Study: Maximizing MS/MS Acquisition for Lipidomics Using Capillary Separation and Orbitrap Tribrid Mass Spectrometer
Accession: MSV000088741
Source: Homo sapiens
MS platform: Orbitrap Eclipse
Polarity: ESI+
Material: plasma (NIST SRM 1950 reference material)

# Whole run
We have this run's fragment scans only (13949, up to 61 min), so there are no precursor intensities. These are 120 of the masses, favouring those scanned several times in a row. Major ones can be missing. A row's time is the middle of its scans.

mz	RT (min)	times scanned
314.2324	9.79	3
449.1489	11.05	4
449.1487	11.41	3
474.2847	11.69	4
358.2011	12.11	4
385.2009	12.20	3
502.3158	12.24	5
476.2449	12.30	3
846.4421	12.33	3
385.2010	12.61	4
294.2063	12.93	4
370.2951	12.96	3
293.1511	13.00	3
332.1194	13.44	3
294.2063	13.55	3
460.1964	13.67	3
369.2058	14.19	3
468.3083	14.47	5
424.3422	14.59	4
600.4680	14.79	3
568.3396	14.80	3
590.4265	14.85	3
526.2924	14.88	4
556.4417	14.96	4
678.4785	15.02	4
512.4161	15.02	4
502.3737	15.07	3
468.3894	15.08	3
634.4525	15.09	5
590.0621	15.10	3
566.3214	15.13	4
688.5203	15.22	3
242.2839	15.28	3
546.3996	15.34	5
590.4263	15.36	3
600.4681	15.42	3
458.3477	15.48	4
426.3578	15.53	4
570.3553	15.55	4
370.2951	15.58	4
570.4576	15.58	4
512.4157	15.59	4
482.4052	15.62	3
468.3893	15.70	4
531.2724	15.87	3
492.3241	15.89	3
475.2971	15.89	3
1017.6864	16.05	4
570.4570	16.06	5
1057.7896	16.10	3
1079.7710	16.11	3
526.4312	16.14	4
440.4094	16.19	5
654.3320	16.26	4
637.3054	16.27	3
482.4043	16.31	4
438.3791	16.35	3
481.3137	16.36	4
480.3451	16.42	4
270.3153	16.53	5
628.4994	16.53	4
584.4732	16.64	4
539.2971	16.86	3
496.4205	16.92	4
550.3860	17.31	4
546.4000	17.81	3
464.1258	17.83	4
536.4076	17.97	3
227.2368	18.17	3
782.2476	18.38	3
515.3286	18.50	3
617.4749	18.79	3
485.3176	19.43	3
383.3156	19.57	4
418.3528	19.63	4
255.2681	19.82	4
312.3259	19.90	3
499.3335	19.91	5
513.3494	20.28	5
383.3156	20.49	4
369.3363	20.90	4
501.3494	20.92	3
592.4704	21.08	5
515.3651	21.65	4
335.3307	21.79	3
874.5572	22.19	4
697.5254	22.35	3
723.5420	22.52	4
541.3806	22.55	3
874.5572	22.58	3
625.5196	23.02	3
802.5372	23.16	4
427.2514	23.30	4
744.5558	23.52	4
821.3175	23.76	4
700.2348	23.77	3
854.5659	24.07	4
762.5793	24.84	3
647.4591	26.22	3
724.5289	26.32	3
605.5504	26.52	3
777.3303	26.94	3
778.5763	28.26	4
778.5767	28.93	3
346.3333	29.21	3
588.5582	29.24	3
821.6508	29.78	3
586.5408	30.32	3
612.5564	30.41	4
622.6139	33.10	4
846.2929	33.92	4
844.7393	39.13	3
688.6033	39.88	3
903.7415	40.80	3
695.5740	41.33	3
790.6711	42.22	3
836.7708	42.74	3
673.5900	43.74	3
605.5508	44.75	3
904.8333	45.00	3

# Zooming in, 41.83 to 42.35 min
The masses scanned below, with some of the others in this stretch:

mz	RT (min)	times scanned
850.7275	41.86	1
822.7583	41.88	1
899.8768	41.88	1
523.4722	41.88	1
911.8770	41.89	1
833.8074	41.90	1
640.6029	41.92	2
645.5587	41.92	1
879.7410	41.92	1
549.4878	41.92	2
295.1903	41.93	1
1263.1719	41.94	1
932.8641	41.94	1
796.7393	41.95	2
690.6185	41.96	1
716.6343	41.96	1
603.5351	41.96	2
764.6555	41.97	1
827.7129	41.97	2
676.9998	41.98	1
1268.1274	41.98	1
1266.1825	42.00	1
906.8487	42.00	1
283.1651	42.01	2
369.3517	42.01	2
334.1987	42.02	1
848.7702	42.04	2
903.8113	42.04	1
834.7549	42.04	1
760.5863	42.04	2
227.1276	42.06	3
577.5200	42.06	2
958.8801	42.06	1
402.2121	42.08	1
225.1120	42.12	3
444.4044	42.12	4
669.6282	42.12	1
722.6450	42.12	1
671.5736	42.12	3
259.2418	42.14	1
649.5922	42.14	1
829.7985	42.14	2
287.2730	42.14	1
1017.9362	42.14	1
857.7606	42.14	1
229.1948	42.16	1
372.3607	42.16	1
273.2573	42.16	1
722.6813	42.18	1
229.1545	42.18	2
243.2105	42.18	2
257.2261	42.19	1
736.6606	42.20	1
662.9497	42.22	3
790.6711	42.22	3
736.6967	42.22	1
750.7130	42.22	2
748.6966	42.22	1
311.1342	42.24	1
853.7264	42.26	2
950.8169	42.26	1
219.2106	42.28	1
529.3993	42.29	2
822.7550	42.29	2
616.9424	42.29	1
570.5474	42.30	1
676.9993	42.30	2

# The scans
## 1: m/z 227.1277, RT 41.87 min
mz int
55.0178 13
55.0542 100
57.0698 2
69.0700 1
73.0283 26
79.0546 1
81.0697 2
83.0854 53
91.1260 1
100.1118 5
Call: Fragment formulas: 83.0854 C6H11+, 73.0283 C3H5O2+, 55.0542 C4H7+. Likely formula C12H18O4 ([M+H]+, ion C12H19O4+). (p = 0.99).
Candidates for C12H18O4 [M+H]+, with the chance of each:
1,6-Bis(acryloyloxy)hexane, C=CC(=O)OCCCCCCOC(=O)C=C 49%
(3-methyl-5-prop-2-enoyloxypentyl) prop-2-enoate, C=CC(=O)OCCC(C)CCOC(=O)C=C 7%
2-prop-2-enoyloxyhexyl prop-2-enoate, C=CC(=O)OCC(CCCC)OC(=O)C=C 4%
5-prop-2-enoyloxyhexyl prop-2-enoate, C=CC(=O)OCCCCC(C)OC(=O)C=C 4%
something else 36%

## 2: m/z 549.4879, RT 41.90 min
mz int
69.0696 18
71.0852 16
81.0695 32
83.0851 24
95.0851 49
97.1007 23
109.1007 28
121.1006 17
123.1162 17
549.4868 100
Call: Composition C35H65O4+; not identified further. (p = 1.00) Class: Glycerolipids.

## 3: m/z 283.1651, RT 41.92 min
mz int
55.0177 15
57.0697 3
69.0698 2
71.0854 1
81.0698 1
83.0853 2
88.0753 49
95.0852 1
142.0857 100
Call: Ion formula probably C14H23N2O4+. (p = 0.74)

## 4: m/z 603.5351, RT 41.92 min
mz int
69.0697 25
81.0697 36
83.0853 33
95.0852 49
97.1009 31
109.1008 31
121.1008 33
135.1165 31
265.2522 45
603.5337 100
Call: Assigned product ions: 265.2522 C18H33O+, 95.0852 C7H11+, 81.0697 C6H9+. Composition C39H71O4+; not identified further. (p = 1.00) Class: Glycerolipids.

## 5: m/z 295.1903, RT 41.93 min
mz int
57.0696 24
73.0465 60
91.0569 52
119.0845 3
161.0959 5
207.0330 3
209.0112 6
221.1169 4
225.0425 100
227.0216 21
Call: Reads as siloxane background ion. (p = 0.95)

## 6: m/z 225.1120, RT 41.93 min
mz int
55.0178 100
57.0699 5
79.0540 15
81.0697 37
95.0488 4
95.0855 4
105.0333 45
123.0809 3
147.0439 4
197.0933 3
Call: Assigned ions: 105.0333 C7H5O+, 81.0697 C6H9+, 79.0540 C6H7+, 55.0178 C3H3O+. Likely formula C12H16O4 ([M+H]+, ion C12H17O4+). (p = 0.93).
Candidates for C12H16O4 [M+H]+, with the chance of each:
(2-prop-2-enoyloxycyclohexyl) prop-2-enoate, C=CC(=O)OC1CCCCC1OC(=O)C=C 10%
(4-prop-2-enoyloxycyclohexyl) prop-2-enoate, C=CC(=O)OC1CCC(OC(=O)C=C)CC1 8%
(3-prop-2-enoyloxycyclohexyl) prop-2-enoate, C=CC(=O)OC1CCCC(OC(=O)C=C)C1 3%
something else 79%

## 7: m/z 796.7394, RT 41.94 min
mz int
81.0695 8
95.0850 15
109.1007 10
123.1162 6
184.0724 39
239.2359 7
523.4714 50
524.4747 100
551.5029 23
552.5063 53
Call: [M+NH4]+ of TG 46:0, C49H94O6 (rule-based lipid annotation).

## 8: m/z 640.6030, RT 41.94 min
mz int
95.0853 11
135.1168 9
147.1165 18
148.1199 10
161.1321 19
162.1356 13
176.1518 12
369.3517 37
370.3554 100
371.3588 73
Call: Assigned product ions: 369.3517 C27H45+, 161.1321 C12H17+. Composition C43H78NO2+; not identified further. Much of the strong signal is not assigned to this ion.

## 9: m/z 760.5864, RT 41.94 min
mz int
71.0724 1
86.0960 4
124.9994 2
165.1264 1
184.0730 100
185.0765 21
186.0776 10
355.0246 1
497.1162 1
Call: Level 3: PC 34:1 | C42H82NO8P | [M+H]+.

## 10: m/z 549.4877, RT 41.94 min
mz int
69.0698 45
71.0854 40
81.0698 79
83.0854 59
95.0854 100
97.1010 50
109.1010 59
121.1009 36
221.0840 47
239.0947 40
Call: Composition C35H65O4+; not identified further. (p = 1.00) Class: Glycerolipids.

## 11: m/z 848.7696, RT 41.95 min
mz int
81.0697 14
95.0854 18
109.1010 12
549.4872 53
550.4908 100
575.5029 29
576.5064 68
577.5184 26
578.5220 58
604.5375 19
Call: Assigned ions: 575.5029 C37H67O4+, 549.4872 C35H65O4+. [M+NH4]+ of TG 50:2, C53H98O6 (rule-based lipid annotation).

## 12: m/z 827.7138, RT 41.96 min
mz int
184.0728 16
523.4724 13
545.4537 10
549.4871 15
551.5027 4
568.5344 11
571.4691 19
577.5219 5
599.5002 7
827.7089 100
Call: Unassigned.

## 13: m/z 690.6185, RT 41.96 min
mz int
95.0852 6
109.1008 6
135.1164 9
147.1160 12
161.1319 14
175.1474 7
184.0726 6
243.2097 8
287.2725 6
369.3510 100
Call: Peaks explained: 369.3510 C27H45+, 161.1319 C12H17+, 147.1160 C11H15+, 135.1164 C10H15+. Fragments are those of a cholesteryl ester. Mass fits CE 20:4, C47H76O2, as [M+NH4]+.

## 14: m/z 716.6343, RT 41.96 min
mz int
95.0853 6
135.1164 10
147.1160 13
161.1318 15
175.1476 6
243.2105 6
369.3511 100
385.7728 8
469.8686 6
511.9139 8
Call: cholesteryl ester; CE 22:5; C49H78O2; [M+NH4]+.

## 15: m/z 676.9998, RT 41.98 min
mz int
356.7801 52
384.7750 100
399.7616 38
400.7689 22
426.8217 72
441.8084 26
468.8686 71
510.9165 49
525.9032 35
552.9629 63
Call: Reads as inorganic or metal-containing ion. (p = 0.80)

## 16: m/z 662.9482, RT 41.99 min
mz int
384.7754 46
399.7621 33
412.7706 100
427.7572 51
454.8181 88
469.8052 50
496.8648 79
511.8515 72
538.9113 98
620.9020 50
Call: Reads as inorganic or metal-containing ion. (p = 0.80)

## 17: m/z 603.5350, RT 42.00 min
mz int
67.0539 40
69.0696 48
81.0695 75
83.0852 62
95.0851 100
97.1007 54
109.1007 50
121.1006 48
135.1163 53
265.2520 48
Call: Fragments: 95.0851 C7H11+, 81.0695 C6H9+. Composition C39H71O4+; not identified further. (p = 1.00) Class: Glycerolipids.

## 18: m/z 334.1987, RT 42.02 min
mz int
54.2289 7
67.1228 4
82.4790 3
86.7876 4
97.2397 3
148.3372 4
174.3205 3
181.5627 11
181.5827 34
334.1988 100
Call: Ion formula probably C17H29NNaO4+. This ion alone may not settle the call.

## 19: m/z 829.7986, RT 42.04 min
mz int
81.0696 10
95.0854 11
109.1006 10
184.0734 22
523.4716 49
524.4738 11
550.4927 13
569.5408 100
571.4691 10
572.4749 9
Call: Low-mass fragments fit 109.1006 C8H13+, 95.0854 C7H11+, 81.0696 C6H9+.

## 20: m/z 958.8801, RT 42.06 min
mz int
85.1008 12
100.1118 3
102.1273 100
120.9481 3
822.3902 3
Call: Composition C61H116NO6+; not identified further. (p = 0.94) Class: Glycerolipids.

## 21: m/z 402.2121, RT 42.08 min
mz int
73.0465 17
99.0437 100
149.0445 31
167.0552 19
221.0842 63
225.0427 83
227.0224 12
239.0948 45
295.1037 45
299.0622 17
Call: Reads as siloxane background ion. (p = 0.95)

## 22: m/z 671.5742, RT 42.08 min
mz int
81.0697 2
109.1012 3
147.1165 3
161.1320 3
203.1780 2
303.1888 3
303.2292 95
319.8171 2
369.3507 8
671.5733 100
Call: Assigned product ions: 369.3507 C27H45+, 303.2292 C18H32NaO2+. A weak lead: CE 18:2, C45H76O2, [M+Na]+. (p = 0.57)

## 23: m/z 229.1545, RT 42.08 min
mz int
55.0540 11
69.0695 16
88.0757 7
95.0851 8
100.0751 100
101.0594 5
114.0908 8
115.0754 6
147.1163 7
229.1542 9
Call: Ion formula probably C11H21N2O3+. This spectrum alone may not be enough to confirm it. (p = 0.67)

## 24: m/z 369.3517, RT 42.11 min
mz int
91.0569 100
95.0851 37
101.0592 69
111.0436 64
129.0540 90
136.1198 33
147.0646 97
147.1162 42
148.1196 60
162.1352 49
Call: Ion formula probably C27H45+. May be an in-source fragment. Much of the strong signal is not assigned to this ion.

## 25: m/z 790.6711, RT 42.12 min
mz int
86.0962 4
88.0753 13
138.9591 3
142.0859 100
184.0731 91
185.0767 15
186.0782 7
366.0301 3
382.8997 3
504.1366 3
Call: Assigned product ions: 184.0731 C5H15NO4P+, 142.0859 C7H12NO2+. [M+H]+ of PC O-37:0, C45H92NO7P (rule-based lipid annotation).

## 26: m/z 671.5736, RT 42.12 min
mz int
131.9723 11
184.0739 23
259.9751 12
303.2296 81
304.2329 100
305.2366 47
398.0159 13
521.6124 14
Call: Composition C45H76NaO2+; not identified further. A better scan would help confirm this. Much of the strong signal is not assigned to this ion.

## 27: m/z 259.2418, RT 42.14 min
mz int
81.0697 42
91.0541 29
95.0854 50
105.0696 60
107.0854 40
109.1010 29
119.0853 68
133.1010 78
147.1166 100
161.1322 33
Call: Composition C19H31+; not identified further. (p = 0.95)

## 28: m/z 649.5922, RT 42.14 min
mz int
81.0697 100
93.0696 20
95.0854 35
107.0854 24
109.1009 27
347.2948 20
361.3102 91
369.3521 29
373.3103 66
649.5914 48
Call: Appears at about the same time as scan 22, and together they fit one molecule, C45H76O2, as [M+Na]+ there and [M+H]+ here. Fragments: 373.3103 C25H41O2+, 361.3102 C24H41O2+, 109.1009 C8H13+, 107.0854 C8H11+, 95.0854 C7H11+, 81.0697 C6H9+. A weak lead: CE 18:2, C45H76O2, [M+H]+. (p = 0.52)

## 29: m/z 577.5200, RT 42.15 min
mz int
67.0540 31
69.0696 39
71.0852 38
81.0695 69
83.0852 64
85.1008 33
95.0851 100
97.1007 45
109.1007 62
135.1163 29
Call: Composition C37H69O4+; not identified further. (p = 1.00) Class: Glycerolipids.

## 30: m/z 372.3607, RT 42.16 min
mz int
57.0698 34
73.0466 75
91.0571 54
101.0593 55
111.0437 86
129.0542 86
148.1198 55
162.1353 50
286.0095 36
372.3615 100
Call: Low-mass fragments fit 129.0542 C6H9O3+, 111.0437 C6H7O2+, 101.0593 C5H9O2+, 57.0698 C4H9+.

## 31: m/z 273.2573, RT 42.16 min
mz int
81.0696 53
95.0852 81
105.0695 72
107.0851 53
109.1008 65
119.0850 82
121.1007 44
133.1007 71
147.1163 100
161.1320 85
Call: Composition C20H33+; not identified further. (p = 1.00)

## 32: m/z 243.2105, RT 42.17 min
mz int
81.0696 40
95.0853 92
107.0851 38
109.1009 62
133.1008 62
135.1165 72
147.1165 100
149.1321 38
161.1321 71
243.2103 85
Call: Composition C18H27+; not identified further. (p = 1.00)

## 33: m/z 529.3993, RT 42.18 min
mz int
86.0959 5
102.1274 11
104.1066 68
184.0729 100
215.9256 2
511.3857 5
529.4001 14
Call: Low-mass fragments fit 104.1066 C5H14NO+, 102.1274 C6H16N+, 86.0959 C5H12N+. Often a marker: 104.1066 (choline); isomers are possible. Tentative formulas, best first: C32H53N2O4+ 0.80.

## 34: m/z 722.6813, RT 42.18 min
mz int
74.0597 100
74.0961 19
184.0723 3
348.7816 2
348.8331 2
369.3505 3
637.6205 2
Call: The ion is best explained as C49H88NO2+.

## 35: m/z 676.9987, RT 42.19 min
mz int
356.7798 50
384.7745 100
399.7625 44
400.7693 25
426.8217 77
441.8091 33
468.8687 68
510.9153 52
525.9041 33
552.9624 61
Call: Reads as inorganic or metal-containing ion. (p = 0.80)

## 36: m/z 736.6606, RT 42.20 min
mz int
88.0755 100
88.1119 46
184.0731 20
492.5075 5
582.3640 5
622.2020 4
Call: Low-mass fragments fit 88.1119 C5H14N+, 88.0755 C4H10NO+.

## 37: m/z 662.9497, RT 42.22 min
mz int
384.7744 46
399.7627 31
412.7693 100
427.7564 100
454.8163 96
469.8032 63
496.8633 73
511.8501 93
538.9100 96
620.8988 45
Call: Reads as inorganic or metal-containing ion. (p = 0.80)

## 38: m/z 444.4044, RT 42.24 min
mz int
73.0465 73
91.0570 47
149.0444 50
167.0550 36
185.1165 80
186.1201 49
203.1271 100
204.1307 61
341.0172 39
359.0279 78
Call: Likely formula C26H50O4 ([M+NH4]+, ion C26H54NO4+). Much of the strong signal is not assigned to this ion.

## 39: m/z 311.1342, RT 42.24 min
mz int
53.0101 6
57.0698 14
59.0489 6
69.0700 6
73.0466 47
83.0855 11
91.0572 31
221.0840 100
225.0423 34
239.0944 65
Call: Reads as siloxane background ion. (p = 0.95)

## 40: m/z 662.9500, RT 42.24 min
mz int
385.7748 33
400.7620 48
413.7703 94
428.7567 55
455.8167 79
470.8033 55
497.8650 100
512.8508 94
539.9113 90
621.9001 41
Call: Reads as inorganic or metal-containing ion. (p = 0.80)

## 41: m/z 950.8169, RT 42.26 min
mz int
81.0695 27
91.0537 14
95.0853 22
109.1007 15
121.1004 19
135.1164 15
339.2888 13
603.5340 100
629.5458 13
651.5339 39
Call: [M+NH4]+ of TG 58:7, C61H104O6 (rule-based lipid annotation).

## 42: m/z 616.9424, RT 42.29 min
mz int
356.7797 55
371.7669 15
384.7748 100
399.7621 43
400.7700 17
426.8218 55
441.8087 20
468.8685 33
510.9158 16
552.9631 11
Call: Reads as inorganic or metal-containing ion. (p = 0.80)

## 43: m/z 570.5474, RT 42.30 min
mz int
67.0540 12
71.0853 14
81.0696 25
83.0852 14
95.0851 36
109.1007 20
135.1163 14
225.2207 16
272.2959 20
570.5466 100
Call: Low-mass fragments fit 135.1163 C10H15+, 109.1007 C8H13+, 95.0851 C7H11+, 83.0852 C6H11+, 81.0696 C6H9+.

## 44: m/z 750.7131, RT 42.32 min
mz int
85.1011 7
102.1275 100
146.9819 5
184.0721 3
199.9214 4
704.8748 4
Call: Low-mass fragments fit 102.1275 C6H16N+, 85.1011 C6H13+. Tentative formulas, best first: C51H92NO2+ 0.66.

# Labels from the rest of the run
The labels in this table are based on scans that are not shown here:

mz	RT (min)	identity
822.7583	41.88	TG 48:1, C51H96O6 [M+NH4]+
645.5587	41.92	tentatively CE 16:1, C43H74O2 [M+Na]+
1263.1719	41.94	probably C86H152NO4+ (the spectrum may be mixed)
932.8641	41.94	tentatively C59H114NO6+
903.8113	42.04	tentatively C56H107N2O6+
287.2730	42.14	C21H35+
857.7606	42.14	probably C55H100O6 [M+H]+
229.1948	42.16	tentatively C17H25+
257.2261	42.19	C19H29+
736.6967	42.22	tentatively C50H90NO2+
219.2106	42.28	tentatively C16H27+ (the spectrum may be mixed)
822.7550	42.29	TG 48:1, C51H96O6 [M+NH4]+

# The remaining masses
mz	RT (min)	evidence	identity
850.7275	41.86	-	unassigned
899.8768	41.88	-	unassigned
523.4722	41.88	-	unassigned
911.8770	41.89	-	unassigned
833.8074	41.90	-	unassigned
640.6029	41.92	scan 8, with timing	probably [M+NH4]+ of the molecule that gives 645.5587 (tentatively CE 16:1)
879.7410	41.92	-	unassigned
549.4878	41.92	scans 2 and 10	C35H65O4+
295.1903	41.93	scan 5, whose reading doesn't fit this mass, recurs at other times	unassigned (perhaps background, or a peak's tail)
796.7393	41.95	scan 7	TG 46:0, C49H94O6 [M+NH4]+
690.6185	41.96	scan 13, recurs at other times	CE 20:4, C47H76O2 [M+NH4]+ (perhaps background, or a peak's tail)
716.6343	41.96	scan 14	CE 22:5, C49H78O2 [M+NH4]+
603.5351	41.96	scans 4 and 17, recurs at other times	C39H71O4+ (perhaps background, or a peak's tail)
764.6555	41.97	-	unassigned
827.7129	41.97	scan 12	unassigned
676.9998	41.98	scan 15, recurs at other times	probably an inorganic or metal-containing ion (perhaps background, or a peak's tail)
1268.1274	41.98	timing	probably [2M+Na]+ of the molecule that gives 645.5587 (tentatively CE 16:1)
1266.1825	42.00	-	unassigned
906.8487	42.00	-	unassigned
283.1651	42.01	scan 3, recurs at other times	tentatively C14H23N2O4+ (perhaps background, or a peak's tail)
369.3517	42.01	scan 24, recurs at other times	tentatively C27H45+ (the spectrum may be mixed) (perhaps background, or a peak's tail)
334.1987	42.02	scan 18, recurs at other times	tentatively C17H29NNaO4+ (perhaps background, or a peak's tail)
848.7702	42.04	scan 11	TG 50:2, C53H98O6 [M+NH4]+
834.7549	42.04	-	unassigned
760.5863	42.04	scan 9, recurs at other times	PC 34:1, C42H82NO8P [M+H]+ (perhaps background, or a peak's tail)
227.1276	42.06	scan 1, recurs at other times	probably C12H18O4 [M+H]+ (perhaps background, or a peak's tail)
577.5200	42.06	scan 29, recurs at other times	C37H69O4+ (perhaps background, or a peak's tail)
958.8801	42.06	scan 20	C61H116NO6+
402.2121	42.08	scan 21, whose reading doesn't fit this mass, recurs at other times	unassigned (perhaps background, or a peak's tail)
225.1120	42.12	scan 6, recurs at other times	probably C12H16O4 [M+H]+ (perhaps background, or a peak's tail)
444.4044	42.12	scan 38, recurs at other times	probably C26H50O4 [M+NH4]+ (the spectrum may be mixed) (perhaps background, or a peak's tail)
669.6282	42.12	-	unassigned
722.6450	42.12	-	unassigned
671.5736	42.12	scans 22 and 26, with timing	probably [M+Na]+ of the molecule that gives 649.5922 (tentatively CE 18:2)
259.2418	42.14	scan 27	C19H31+
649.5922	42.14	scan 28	tentatively CE 18:2, C45H76O2 [M+H]+
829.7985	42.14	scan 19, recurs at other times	unassigned (perhaps background, or a peak's tail)
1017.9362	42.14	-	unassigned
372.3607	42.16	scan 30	unassigned
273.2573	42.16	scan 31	C20H33+
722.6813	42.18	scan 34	C49H88NO2+
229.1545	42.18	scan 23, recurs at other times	tentatively C11H21N2O3+ (perhaps background, or a peak's tail)
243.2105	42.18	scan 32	C18H27+
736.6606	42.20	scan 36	unassigned
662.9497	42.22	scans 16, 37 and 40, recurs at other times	probably an inorganic or metal-containing ion (perhaps background, or a peak's tail)
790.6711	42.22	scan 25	PC O-37:0, C45H92NO7P [M+H]+
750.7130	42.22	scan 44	unassigned
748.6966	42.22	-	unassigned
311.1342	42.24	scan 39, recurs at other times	probably a siloxane background ion (perhaps background, or a peak's tail)
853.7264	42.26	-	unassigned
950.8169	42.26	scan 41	TG 58:7, C61H104O6 [M+NH4]+
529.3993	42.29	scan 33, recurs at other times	unassigned (perhaps background, or a peak's tail)
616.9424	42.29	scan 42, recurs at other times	probably an inorganic or metal-containing ion (perhaps background, or a peak's tail)
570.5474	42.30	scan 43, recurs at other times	unassigned (perhaps background, or a peak's tail)
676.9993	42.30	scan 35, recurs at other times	probably an inorganic or metal-containing ion (perhaps background, or a peak's tail)

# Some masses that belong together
- At 41.92 min, 3 masses probably come from one molecule, tentatively CE 16:1 (C43H74O2): 645.5587 [M+Na]+, 640.6029 [M+NH4]+ and 1268.1274 [2M+Na]+.
- At 42.14 min, 2 masses probably come from one molecule, tentatively CE 18:2 (C45H76O2): 649.5922 [M+H]+ and 671.5736 [M+Na]+.